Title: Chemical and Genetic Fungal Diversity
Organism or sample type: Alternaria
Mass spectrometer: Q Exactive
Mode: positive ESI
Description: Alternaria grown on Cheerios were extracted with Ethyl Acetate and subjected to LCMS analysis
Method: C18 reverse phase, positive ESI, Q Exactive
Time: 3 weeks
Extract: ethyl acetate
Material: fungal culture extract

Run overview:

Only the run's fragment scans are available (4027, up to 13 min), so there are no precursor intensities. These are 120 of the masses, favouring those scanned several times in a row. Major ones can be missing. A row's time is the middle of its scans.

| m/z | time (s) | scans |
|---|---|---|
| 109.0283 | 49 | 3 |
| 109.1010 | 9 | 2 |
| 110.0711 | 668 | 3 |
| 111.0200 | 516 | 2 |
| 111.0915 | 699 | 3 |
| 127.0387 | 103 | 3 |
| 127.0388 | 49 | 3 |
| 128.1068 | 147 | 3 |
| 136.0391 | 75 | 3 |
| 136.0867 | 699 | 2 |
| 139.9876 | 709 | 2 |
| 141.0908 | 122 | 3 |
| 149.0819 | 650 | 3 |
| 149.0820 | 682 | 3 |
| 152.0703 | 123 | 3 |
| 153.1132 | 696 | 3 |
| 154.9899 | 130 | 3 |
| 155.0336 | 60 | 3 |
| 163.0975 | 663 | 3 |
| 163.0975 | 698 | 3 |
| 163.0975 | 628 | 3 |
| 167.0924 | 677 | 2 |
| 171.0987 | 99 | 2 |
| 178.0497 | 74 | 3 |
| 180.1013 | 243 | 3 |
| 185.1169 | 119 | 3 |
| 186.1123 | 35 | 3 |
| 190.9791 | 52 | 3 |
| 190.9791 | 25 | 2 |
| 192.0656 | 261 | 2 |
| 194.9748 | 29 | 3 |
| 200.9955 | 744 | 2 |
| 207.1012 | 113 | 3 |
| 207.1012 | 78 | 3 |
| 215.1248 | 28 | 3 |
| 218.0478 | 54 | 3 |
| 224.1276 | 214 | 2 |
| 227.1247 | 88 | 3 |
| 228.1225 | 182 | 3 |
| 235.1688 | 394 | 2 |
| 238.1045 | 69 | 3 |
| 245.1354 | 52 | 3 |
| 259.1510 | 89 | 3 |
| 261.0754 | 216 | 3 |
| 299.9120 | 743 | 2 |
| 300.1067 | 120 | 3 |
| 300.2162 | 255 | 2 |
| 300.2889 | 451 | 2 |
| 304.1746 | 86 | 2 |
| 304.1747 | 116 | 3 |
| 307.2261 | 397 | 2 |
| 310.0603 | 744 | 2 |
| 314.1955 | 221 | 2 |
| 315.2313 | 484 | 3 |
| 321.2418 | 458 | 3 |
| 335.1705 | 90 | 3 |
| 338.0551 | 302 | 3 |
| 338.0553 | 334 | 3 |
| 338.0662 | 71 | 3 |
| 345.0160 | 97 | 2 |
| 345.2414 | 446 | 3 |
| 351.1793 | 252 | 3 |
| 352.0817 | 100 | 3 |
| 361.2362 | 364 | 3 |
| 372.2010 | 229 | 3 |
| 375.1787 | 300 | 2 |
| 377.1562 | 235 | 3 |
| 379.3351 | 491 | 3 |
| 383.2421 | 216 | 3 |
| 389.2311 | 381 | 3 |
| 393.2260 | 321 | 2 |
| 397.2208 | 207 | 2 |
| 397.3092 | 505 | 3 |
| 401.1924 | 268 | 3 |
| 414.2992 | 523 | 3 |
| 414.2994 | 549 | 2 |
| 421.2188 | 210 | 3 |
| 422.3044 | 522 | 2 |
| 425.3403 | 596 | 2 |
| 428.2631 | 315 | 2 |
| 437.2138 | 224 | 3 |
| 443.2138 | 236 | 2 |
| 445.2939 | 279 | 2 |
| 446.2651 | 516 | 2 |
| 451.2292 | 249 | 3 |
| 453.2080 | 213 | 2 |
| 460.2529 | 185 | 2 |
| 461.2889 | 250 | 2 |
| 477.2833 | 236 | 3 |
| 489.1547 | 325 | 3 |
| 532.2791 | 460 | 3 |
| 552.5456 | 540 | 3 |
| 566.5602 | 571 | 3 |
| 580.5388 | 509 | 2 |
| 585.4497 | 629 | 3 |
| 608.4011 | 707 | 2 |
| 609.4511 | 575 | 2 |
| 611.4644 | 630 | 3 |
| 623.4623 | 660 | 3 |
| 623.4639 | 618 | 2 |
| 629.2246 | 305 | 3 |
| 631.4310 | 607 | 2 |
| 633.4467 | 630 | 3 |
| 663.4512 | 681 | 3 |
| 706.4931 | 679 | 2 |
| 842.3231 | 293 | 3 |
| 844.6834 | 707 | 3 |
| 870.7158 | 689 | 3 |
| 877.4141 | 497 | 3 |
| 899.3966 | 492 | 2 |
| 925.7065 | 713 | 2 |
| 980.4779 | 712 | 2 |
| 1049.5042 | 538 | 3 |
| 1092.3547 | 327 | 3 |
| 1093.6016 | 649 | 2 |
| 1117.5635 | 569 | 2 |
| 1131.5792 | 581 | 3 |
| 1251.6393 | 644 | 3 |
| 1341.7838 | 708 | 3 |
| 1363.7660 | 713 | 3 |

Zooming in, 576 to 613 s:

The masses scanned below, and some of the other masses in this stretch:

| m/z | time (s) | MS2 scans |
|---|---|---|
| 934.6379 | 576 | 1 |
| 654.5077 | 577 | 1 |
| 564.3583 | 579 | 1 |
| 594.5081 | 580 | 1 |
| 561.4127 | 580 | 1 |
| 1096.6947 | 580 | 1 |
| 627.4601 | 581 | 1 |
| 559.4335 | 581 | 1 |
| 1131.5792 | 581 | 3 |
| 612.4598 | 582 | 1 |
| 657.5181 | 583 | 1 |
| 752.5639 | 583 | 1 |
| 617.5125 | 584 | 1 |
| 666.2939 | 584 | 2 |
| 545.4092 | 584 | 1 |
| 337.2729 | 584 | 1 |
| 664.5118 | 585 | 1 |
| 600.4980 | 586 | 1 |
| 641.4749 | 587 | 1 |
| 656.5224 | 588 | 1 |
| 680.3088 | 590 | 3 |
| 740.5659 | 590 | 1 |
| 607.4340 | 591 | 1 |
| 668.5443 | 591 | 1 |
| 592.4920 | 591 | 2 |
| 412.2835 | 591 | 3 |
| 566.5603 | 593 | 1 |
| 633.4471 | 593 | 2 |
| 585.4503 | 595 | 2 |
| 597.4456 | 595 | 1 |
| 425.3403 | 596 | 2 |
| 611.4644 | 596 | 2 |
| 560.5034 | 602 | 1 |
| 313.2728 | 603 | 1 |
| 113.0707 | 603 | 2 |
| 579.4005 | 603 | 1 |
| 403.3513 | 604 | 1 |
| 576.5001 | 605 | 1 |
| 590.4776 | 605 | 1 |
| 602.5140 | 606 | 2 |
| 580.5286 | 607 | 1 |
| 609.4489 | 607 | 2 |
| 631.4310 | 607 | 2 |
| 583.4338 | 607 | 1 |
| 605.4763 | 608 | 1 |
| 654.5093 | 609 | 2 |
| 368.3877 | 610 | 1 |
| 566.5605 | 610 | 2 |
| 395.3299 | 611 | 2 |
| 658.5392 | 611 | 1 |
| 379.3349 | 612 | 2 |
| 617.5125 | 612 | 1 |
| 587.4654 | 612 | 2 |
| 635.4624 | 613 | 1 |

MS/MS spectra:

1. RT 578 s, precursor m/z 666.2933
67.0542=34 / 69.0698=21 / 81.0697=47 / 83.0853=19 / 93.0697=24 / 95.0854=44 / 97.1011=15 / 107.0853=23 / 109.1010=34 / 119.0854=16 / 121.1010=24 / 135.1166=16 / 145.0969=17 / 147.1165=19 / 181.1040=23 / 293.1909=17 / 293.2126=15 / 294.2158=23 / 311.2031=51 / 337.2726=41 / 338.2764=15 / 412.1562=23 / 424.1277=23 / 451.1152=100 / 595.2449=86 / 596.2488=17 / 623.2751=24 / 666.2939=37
By mass alone: 147.1165 C11H15+, 145.0969 C6H13N2O2+, 135.1166 C10H15+, 119.0854 C9H11+, 109.1010 C8H13+, 107.0853 C8H11+, 97.1011 C7H13+, 95.0854 C7H11+, 93.0697 C7H9+, 83.0853 C6H11+, 81.0697 C6H9+, 69.0698 C5H9+, 67.0542 C5H7+.

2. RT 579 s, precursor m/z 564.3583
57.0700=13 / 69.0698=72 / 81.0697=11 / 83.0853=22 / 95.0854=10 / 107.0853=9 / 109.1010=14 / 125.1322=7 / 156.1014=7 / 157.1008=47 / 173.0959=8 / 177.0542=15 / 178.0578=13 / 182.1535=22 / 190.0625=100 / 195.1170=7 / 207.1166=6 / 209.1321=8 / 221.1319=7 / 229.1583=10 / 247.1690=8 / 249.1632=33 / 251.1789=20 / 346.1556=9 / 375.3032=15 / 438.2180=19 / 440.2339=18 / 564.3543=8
By mass alone: 157.1008 C12H13+, 156.1014 C8H14NO2+, 125.1322 C9H17+, 109.1010 C8H13+, 107.0853 C8H11+, 95.0854 C7H11+, 83.0853 C6H11+, 81.0697 C6H9+, 69.0698 C5H9+, 57.0700 C4H9+.

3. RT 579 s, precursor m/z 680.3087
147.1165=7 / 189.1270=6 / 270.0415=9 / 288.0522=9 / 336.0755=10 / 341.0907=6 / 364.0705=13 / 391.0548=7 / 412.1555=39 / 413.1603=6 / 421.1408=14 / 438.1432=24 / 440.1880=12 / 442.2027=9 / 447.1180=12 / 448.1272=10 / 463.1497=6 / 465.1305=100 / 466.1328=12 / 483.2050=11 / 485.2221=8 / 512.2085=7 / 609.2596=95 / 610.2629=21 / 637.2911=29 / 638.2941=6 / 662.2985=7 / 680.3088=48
By mass alone: 147.1165 C11H15+.

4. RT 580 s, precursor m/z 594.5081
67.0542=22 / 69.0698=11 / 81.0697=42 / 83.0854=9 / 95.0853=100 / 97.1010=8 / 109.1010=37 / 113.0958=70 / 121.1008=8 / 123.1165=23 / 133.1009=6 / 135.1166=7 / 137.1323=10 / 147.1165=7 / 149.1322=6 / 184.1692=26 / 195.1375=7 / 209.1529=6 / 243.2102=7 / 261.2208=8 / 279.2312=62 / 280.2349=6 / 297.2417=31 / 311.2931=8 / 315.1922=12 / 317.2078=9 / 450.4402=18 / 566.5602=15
Tentative composition C36H68NO5+.
Peak formulas, by exact mass:
- 67.0542 = C5H7+
- 69.0698 = C5H9+
- 81.0697 = C6H9+
- 83.0854 = C6H11+
- 95.0853 = C7H11+
- 97.1010 = C7H13+
- 109.1010 = C8H13+
- 113.0958 = C7H13O+
- 123.1165 = C9H15+
- 133.1009 = C10H13+
- 135.1166 = C10H15+
- 137.1323 = C10H17+
- 147.1165 = C11H15+
- 149.1322 = C11H17+
- 184.1692 = C11H22NO+
- 195.1375 = C12H19O2+
- 209.1529 = C13H21O2+
- 243.2102 = C18H27+
- 261.2208 = C18H29O+
- 279.2312 = C18H31O2+
- 297.2417 = C18H33O3+
- 311.2931 = C20H39O2+

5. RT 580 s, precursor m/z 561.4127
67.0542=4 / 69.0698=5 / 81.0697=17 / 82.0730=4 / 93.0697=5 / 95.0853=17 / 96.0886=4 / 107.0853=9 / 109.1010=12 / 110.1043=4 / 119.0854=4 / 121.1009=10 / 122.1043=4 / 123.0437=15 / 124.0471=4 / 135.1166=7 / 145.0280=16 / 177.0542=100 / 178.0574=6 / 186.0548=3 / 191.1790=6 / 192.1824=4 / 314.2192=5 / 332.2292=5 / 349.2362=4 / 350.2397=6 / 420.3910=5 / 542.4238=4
C34H57O6+; most likely C34H56O6 as [M+H]+. No structure assigned. A better scan would help confirm this.
Peak formulas, by exact mass:
- 67.0542 = C5H7+
- 69.0698 = C5H9+
- 81.0697 = C6H9+
- 93.0697 = C7H9+
- 95.0853 = C7H11+
- 107.0853 = C8H11+
- 109.1010 = C8H13+
- 119.0854 = C9H11+
- 123.0437 = C7H7O2+
- 135.1166 = C10H15+
- 145.0280 = C9H5O2+
- 177.0542 = C10H9O3+
- 191.1790 = C14H23+
- 349.2362 = C21H33O4+
Candidates for C34H56O6 [M+H]+, with the chance of each:
- 0.14 COc1cc(C=CC(=O)OCCCCCCCCCCCCCCCCCCCCCCCC(=O)O)ccc1O (in silico)
- 0.86 none of these

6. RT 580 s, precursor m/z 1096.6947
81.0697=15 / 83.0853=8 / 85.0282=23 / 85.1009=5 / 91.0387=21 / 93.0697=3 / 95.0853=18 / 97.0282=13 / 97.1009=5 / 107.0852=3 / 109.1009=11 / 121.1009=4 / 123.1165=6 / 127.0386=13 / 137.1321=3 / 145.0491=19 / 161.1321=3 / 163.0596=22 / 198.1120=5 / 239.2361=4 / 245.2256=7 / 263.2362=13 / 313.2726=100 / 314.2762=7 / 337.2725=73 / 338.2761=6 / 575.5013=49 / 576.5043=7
By mass alone: 145.0491 C6H9O4+, 127.0386 C6H7O3+, 123.1165 C9H15+, 109.1009 C8H13+, 97.1009 C7H13+, 97.0282 C5H5O2+, 95.0853 C7H11+, 91.0387 C3H7O3+, 85.1009 C6H13+, 85.0282 C4H5O2+, 83.0853 C6H11+, 81.0697 C6H9+.

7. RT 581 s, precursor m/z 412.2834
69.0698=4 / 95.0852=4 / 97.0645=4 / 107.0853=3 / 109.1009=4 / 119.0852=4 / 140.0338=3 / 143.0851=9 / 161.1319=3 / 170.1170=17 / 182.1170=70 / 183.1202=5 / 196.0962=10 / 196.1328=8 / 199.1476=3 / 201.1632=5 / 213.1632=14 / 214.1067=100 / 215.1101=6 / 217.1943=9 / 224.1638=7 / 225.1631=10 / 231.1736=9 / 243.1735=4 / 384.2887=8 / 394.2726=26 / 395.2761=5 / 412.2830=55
The ion is C26H38NO3+. Class: Prenol lipids.
Peak formulas, by exact mass:
- 95.0852 = C7H11+
- 97.0645 = C6H9O+
- 109.1009 = C8H13+
- 119.0852 = C9H11+
- 143.0851 = C11H11+
- 170.1170 = C9H16NO2+
- 182.1170 = C10H16NO2+
- 196.0962 = C10H14NO3+
- 196.1328 = C11H18NO2+
- 201.1632 = C15H21+
- 213.1632 = C16H21+ (C10H17NO3 lost)
- 217.1943 = C16H25+ (C10H13NO3 lost)
- 224.1638 = C13H22NO2+ (C13H16O lost)
- 225.1631 = C17H21+ (C9H17NO3 lost)
- 231.1736 = C16H23O+ (C10H15NO2 lost)
- 384.2887 = C25H38NO2+ (CO lost)
- 394.2726 = C26H36NO2+ (H2O lost)
- 412.2830 = C26H38NO3+ (precursor)

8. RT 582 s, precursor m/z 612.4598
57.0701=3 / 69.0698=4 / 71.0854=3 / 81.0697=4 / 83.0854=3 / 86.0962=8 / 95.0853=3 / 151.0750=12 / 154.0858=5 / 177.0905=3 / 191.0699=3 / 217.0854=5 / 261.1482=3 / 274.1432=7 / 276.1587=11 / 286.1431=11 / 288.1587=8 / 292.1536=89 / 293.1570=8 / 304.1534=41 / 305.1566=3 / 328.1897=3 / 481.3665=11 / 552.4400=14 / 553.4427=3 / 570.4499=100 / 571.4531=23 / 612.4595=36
Mass differences fit C2H2O to 570.4499, C2H4O2 to 552.4400. Tentative formulas, best first: C38H62NO5+, score 0.59. If C38H62NO5+: assigned product ions: 570.4499 C36H60NO4+, 552.4400 C36H58NO3+, 481.3665 C32H49O3+, 304.1534 C17H22NO4+, 292.1536 C16H22NO4+, 288.1587 C17H22NO3+, 286.1431 C17H20NO3+, 276.1587 C16H22NO3+, 274.1432 C16H20NO3+, 217.0854 C13H13O3+, 154.0858 C8H12NO2+, 151.0750 C9H11O2+, 81.0697 C6H9+, 69.0698 C5H9+.

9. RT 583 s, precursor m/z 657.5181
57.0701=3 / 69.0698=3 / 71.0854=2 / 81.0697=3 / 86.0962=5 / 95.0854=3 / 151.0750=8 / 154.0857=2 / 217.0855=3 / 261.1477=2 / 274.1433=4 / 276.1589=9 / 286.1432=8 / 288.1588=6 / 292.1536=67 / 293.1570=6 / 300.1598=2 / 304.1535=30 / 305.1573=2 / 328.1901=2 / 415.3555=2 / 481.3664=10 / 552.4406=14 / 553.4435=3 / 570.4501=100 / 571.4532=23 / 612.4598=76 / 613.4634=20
Mass differences fit C2H7N to 612.4598. Tentative formulas, best first: C40H69N2O5+, score 0.58. If C40H69N2O5+: fragments: 612.4598 C38H62NO5+, 570.4501 C36H60NO4+, 552.4406 C36H58NO3+, 481.3664 C32H49O3+, 304.1535 C17H22NO4+, 292.1536 C16H22NO4+, 288.1588 C17H22NO3+, 286.1432 C17H20NO3+, 276.1589 C16H22NO3+, 151.0750 C9H11O2+, 86.0962 C5H12N+.

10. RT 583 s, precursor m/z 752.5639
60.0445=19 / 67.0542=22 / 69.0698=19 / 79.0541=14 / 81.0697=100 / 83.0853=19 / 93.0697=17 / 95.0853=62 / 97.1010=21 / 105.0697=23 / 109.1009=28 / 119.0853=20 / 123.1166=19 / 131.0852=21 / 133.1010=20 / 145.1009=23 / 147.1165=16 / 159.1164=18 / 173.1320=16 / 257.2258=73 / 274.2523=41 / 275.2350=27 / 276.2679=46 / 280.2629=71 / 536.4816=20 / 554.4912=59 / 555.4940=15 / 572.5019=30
Likely the lipid HexCer 37:4;O3 (C43H77NO9, [M+H]+).
Peak formulas, by exact mass:
- 60.0445 = C2H6NO+
- 67.0542 = C5H7+
- 69.0698 = C5H9+
- 79.0541 = C6H7+
- 81.0697 = C6H9+
- 83.0853 = C6H11+
- 93.0697 = C7H9+
- 95.0853 = C7H11+
- 97.1010 = C7H13+
- 105.0697 = C8H9+
- 109.1009 = C8H13+
- 119.0853 = C9H11+
- 123.1166 = C9H15+
- 131.0852 = C10H11+
- 133.1010 = C10H13+
- 145.1009 = C11H13+
- 147.1165 = C11H15+
- 159.1164 = C12H15+
- 173.1320 = C13H17+
- 257.2258 = C19H29+
- 274.2523 = C19H32N+
- 276.2679 = C19H34N+
- 280.2629 = C18H34NO+
- 554.4912 = C37H64NO2+ (C6H14O7 lost)
- 572.5019 = C37H66NO3+ (C6H12O6 lost)

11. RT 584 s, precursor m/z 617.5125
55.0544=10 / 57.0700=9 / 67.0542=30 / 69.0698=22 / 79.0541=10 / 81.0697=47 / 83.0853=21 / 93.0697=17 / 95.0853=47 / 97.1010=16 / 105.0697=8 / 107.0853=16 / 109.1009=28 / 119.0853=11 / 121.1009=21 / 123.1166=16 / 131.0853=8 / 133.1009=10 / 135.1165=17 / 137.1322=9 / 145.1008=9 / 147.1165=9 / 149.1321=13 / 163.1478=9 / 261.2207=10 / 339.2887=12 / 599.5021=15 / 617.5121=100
Tentative composition C39H69O5+.
Peak formulas, by exact mass:
- 55.0544 = C4H7+
- 57.0700 = C4H9+
- 67.0542 = C5H7+
- 69.0698 = C5H9+
- 79.0541 = C6H7+
- 81.0697 = C6H9+
- 83.0853 = C6H11+
- 93.0697 = C7H9+
- 95.0853 = C7H11+
- 97.1010 = C7H13+
- 105.0697 = C8H9+
- 107.0853 = C8H11+
- 109.1009 = C8H13+
- 119.0853 = C9H11+
- 123.1166 = C9H15+
- 131.0853 = C10H11+
- 133.1009 = C10H13+
- 135.1165 = C10H15+
- 137.1322 = C10H17+
- 145.1008 = C11H13+
- 147.1165 = C11H15+
- 149.1321 = C11H17+
- 163.1478 = C12H19+
- 261.2207 = C18H29O+
- 339.2887 = C21H39O3+
- 599.5021 = C39H67O4+ (H2O lost)
- 617.5121 = C39H69O5+ (precursor)

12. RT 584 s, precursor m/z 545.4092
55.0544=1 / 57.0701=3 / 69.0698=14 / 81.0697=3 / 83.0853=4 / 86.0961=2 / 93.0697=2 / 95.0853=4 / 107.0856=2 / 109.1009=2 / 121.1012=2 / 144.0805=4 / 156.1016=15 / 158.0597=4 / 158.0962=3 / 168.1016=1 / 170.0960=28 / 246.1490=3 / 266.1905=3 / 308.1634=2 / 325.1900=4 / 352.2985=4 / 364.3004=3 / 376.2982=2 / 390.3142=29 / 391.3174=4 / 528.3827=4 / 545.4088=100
Tentative composition C36H53N2O2+.
Peak formulas, by exact mass:
- 55.0544 = C4H7+
- 57.0701 = C4H9+
- 69.0698 = C5H9+
- 81.0697 = C6H9+
- 83.0853 = C6H11+
- 86.0961 = C5H12N+
- 93.0697 = C7H9+
- 95.0853 = C7H11+
- 107.0856 = C8H11+
- 109.1009 = C8H13+
- 144.0805 = C10H10N+
- 156.1016 = C8H14NO2+
- 158.0597 = C10H8NO+
- 158.0962 = C11H12N+
- 168.1016 = C9H14NO2+
- 170.0960 = C12H12N+
- 246.1490 = C15H20NO2+
- 266.1905 = C19H24N+
- 308.1634 = C20H22NO2+
- 325.1900 = C20H25N2O2+
- 352.2985 = C25H38N+ (C11H15NO2 lost)
- 364.3004 = C26H38N+ (C10H15NO2 lost)
- 376.2982 = C27H38N+ (C9H15NO2 lost)
- 390.3142 = C28H40N+ (C8H13NO2 lost)
- 528.3827 = C36H50NO2+ (NH3 lost)
- 545.4088 = C36H53N2O2+ (precursor)

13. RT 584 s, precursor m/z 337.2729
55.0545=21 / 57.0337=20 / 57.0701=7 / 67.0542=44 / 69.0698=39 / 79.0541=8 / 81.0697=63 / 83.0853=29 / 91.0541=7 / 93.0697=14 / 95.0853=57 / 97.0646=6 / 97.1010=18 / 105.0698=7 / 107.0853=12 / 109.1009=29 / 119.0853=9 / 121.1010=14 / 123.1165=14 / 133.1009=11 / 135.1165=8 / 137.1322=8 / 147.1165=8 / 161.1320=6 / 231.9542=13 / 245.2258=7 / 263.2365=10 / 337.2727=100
Likely the lipid MG 18:2 (C21H38O4, [M+H-H2O]+).
Peak formulas, by exact mass:
- 55.0545 = C4H7+
- 57.0337 = C3H5O+
- 57.0701 = C4H9+
- 67.0542 = C5H7+
- 69.0698 = C5H9+
- 79.0541 = C6H7+
- 81.0697 = C6H9+
- 83.0853 = C6H11+
- 91.0541 = C7H7+
- 93.0697 = C7H9+
- 95.0853 = C7H11+
- 97.0646 = C6H9O+
- 97.1010 = C7H13+
- 105.0698 = C8H9+
- 107.0853 = C8H11+
- 109.1009 = C8H13+
- 119.0853 = C9H11+
- 123.1165 = C9H15+
- 133.1009 = C10H13+
- 135.1165 = C10H15+
- 137.1322 = C10H17+
- 147.1165 = C11H15+ (C10H22O3 lost)
- 161.1320 = C12H17+ (C9H20O3 lost)
- 245.2258 = C18H29+ (C3H8O3 lost)
- 263.2365 = C18H31O+ (C3H6O2 lost)
- 337.2727 = C21H37O3+ (precursor)

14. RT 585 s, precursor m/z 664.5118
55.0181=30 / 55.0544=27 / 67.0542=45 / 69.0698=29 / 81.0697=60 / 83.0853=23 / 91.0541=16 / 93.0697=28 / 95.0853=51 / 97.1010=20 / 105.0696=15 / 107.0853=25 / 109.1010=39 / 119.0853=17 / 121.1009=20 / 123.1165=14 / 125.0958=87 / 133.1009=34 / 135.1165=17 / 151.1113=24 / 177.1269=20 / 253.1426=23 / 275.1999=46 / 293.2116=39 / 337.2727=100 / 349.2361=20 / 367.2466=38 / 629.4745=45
Tentative composition C39H70NO7+.
Peak formulas, by exact mass:
- 55.0181 = C3H3O+
- 55.0544 = C4H7+
- 67.0542 = C5H7+
- 69.0698 = C5H9+
- 81.0697 = C6H9+
- 83.0853 = C6H11+
- 91.0541 = C7H7+
- 93.0697 = C7H9+
- 95.0853 = C7H11+
- 97.1010 = C7H13+
- 105.0696 = C8H9+
- 107.0853 = C8H11+
- 109.1010 = C8H13+
- 119.0853 = C9H11+
- 123.1165 = C9H15+
- 125.0958 = C8H13O+
- 133.1009 = C10H13+
- 135.1165 = C10H15+
- 151.1113 = C10H15O+
- 177.1269 = C12H17O+
- 253.1426 = C14H21O4+
- 275.1999 = C18H27O2+
- 293.2116 = C18H29O3+
- 337.2727 = C21H37O3+
- 349.2361 = C21H33O4+
- 367.2466 = C21H35O5+
- 629.4745 = C39H65O6+ (H2O + NH3 lost)

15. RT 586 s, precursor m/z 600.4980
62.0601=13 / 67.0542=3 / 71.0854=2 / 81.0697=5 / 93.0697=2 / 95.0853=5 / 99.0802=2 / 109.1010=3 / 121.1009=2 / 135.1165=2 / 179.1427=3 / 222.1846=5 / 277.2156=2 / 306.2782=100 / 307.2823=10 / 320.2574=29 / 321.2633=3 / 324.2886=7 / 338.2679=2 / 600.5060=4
Tentative formulas, best first: C38H66NO4+, score 0.80. If C38H66NO4+: assigned product ions: 324.2886 C20H38NO2+, 320.2574 C20H34NO2+, 306.2782 C20H36NO+, 222.1846 C14H24NO+, 95.0853 C7H11+, 81.0697 C6H9+.

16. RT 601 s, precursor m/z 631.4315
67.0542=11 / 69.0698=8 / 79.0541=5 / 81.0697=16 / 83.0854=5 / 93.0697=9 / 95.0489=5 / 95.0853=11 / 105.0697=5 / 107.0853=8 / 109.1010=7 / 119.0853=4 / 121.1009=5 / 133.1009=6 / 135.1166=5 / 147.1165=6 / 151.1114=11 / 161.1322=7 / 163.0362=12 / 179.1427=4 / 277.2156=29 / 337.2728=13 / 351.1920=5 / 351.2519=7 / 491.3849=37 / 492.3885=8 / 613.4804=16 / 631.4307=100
Tentative composition C39H60NaO5+. A better scan would help confirm this.
Peak formulas, by exact mass:
- 67.0542 = C5H7+
- 69.0698 = C5H9+
- 79.0541 = C6H7+
- 81.0697 = C6H9+
- 83.0854 = C6H11+
- 93.0697 = C7H9+
- 95.0489 = C6H7O+
- 95.0853 = C7H11+
- 105.0697 = C8H9+
- 107.0853 = C8H11+
- 109.1010 = C8H13+
- 119.0853 = C9H11+
- 133.1009 = C10H13+
- 135.1166 = C10H15+
- 147.1165 = C11H15+
- 151.1114 = C10H15O+
- 161.1322 = C12H17+
- 163.0362 = C7H8NaO3+
- 179.1427 = C12H19O+
- 277.2156 = C18H29O2+
- 337.2728 = C21H37O3+
- 351.1920 = C21H28NaO3+
- 351.2519 = C21H35O4+
- 491.3849 = C32H52NaO2+ (C7H8O3 lost)
- 631.4307 = C39H60NaO5+ (precursor)

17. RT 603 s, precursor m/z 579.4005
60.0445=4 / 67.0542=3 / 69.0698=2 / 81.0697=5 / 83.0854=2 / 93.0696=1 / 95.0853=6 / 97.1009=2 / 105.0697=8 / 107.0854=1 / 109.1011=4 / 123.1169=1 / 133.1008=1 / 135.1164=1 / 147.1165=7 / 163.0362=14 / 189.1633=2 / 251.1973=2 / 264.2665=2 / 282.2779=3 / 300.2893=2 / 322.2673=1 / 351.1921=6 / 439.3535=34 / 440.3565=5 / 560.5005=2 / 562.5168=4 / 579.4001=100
By mass alone: 147.1165 C11H15+, 109.1011 C8H13+, 105.0697 C8H9+, 97.1009 C7H13+, 95.0853 C7H11+, 83.0854 C6H11+, 81.0697 C6H9+, 69.0698 C5H9+, 67.0542 C5H7+, 60.0445 C2H6NO+.

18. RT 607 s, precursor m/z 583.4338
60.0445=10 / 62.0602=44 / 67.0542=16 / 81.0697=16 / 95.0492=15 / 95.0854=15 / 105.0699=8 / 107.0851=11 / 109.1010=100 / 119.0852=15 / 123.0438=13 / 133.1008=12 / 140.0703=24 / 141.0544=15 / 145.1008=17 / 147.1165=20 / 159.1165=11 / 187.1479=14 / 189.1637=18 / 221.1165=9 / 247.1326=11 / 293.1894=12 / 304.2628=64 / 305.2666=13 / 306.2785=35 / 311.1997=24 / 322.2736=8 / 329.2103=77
Tentative composition C37H59O5+.
Peak formulas, by exact mass:
- 67.0542 = C5H7+
- 81.0697 = C6H9+
- 95.0492 = C6H7O+
- 95.0854 = C7H11+
- 105.0699 = C8H9+
- 107.0851 = C8H11+
- 109.1010 = C8H13+
- 119.0852 = C9H11+
- 123.0438 = C7H7O2+
- 133.1008 = C10H13+
- 141.0544 = C7H9O3+
- 145.1008 = C11H13+
- 147.1165 = C11H15+
- 159.1165 = C12H15+
- 187.1479 = C14H19+
- 189.1637 = C14H21+
- 221.1165 = C13H17O3+
- 247.1326 = C15H19O3+
- 293.1894 = C21H25O+
- 311.1997 = C21H27O2+
- 329.2103 = C21H29O3+

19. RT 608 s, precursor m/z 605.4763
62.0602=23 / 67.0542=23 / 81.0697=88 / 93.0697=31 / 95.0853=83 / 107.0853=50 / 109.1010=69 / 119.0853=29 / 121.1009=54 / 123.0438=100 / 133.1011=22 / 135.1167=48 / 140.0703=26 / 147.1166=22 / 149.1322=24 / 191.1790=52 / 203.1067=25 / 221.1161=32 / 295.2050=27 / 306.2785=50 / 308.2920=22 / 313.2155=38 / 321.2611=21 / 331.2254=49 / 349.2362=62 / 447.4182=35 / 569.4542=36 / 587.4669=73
C37H65O6+; most likely C37H64O6 as [M+H]+. No structure assigned. Class: Prenol lipids.
Peak formulas, by exact mass:
- 67.0542 = C5H7+
- 81.0697 = C6H9+
- 93.0697 = C7H9+
- 95.0853 = C7H11+
- 107.0853 = C8H11+
- 109.1010 = C8H13+
- 119.0853 = C9H11+
- 123.0438 = C7H7O2+
- 133.1011 = C10H13+
- 135.1167 = C10H15+
- 147.1166 = C11H15+
- 149.1322 = C11H17+
- 191.1790 = C14H23+
- 203.1067 = C13H15O2+
- 221.1161 = C13H17O3+
- 295.2050 = C21H27O+
- 313.2155 = C21H29O2+
- 331.2254 = C21H31O3+
- 349.2362 = C21H33O4+
- 447.4182 = C30H55O2+ (C7H10O4 lost)
- 569.4542 = C37H61O4+ (2 H2O lost)
- 587.4669 = C37H63O5+ (H2O lost)

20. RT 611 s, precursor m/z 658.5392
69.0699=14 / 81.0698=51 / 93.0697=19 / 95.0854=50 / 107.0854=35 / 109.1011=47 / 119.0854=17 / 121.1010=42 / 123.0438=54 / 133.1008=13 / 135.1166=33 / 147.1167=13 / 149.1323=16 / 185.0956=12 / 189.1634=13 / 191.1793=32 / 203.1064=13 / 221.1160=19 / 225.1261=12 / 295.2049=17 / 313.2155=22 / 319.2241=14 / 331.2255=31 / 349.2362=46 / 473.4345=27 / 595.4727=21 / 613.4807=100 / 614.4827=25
Tentative composition C41H72NO5+.
Peak formulas, by exact mass:
- 69.0699 = C5H9+
- 81.0698 = C6H9+
- 93.0697 = C7H9+
- 95.0854 = C7H11+
- 107.0854 = C8H11+
- 109.1011 = C8H13+
- 119.0854 = C9H11+
- 123.0438 = C7H7O2+
- 133.1008 = C10H13+
- 135.1166 = C10H15+
- 147.1167 = C11H15+
- 149.1323 = C11H17+
- 185.0956 = C13H13O+
- 189.1634 = C14H21+
- 191.1793 = C14H23+
- 203.1064 = C13H15O2+
- 221.1160 = C13H17O3+
- 225.1261 = C16H17O+
- 295.2049 = C21H27O+
- 313.2155 = C21H29O2+
- 331.2255 = C21H31O3+
- 349.2362 = C21H33O4+
- 473.4345 = C32H57O2+ (C9H15NO3 lost)
- 595.4727 = C39H63O4+
- 613.4807 = C39H65O5+ (C2H7N lost)

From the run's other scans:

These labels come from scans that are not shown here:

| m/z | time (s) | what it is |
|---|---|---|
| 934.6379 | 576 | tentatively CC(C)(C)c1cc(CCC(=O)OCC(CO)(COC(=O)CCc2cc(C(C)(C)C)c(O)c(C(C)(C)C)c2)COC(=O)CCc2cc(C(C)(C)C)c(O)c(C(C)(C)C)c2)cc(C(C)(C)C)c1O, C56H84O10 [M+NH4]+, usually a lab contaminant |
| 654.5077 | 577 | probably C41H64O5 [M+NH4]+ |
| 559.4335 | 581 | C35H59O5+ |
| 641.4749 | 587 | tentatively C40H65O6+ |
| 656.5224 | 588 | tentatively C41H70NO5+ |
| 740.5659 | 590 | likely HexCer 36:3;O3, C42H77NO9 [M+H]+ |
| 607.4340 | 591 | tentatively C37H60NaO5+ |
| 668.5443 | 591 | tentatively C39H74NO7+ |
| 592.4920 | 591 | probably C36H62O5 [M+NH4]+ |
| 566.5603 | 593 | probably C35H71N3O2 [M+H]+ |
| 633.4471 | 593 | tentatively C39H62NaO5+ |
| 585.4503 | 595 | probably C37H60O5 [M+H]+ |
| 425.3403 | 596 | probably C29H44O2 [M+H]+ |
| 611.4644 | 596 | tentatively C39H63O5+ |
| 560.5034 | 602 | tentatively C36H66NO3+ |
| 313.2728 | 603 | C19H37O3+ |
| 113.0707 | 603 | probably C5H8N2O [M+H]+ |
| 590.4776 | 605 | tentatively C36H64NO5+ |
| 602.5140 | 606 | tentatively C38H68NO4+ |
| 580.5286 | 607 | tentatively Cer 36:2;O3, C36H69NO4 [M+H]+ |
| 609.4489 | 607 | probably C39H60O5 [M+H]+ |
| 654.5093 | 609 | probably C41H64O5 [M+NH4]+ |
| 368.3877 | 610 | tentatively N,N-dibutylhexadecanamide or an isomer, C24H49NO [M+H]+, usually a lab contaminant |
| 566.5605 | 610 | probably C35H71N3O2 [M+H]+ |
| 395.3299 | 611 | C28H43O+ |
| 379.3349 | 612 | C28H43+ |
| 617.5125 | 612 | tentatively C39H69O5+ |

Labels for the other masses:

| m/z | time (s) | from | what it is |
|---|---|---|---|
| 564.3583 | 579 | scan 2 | unassigned |
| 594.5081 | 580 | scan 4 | tentatively C36H68NO5+ |
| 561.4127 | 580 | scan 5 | probably C34H56O6 [M+H]+ |
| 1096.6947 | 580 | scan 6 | unassigned |
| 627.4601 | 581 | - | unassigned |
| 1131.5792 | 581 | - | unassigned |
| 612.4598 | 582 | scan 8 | unassigned |
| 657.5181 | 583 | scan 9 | unassigned |
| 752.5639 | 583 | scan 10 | likely HexCer 37:4;O3, C43H77NO9 [M+H]+ |
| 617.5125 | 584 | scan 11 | tentatively C39H69O5+ |
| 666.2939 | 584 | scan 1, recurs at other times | unassigned (perhaps background, or a peak's tail) |
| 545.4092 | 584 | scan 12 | tentatively C36H53N2O2+ |
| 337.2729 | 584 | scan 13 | likely MG 18:2, C21H38O4 [M+H-H2O]+ |
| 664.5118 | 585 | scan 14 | tentatively C39H70NO7+ |
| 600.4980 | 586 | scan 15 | unassigned |
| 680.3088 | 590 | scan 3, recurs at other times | unassigned (perhaps background, or a peak's tail) |
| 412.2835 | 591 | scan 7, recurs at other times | C26H38NO3+ (perhaps background, or a peak's tail) |
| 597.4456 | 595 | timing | probably [M+Na]+ of the molecule that gives 592.4920 (C36H62O5) |
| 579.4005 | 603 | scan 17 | unassigned |
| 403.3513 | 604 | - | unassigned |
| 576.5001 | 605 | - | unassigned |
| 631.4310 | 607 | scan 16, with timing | probably [M+Na]+ of the molecule that gives 609.4489 (C39H60O5) |
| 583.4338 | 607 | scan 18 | tentatively C37H59O5+ |
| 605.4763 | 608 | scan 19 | probably C37H64O6 [M+H]+ |
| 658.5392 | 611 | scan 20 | tentatively C41H72NO5+ |
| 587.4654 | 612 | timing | probably [M+H-H2O]+ of the molecule that gives 605.4763 (C37H64O6) |
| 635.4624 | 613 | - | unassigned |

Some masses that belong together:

- At 591 s, 2 masses probably come from one molecule, C36H62O5: 592.4920 [M+NH4]+ and 597.4456 [M+Na]+.
- At 607 s, 2 masses probably come from one molecule, C39H60O5: 609.4489 [M+H]+ and 631.4310 [M+Na]+.
- At 608 s, 2 masses probably come from one molecule, C37H64O6: 605.4763 [M+H]+ and 587.4654 [M+H-H2O]+.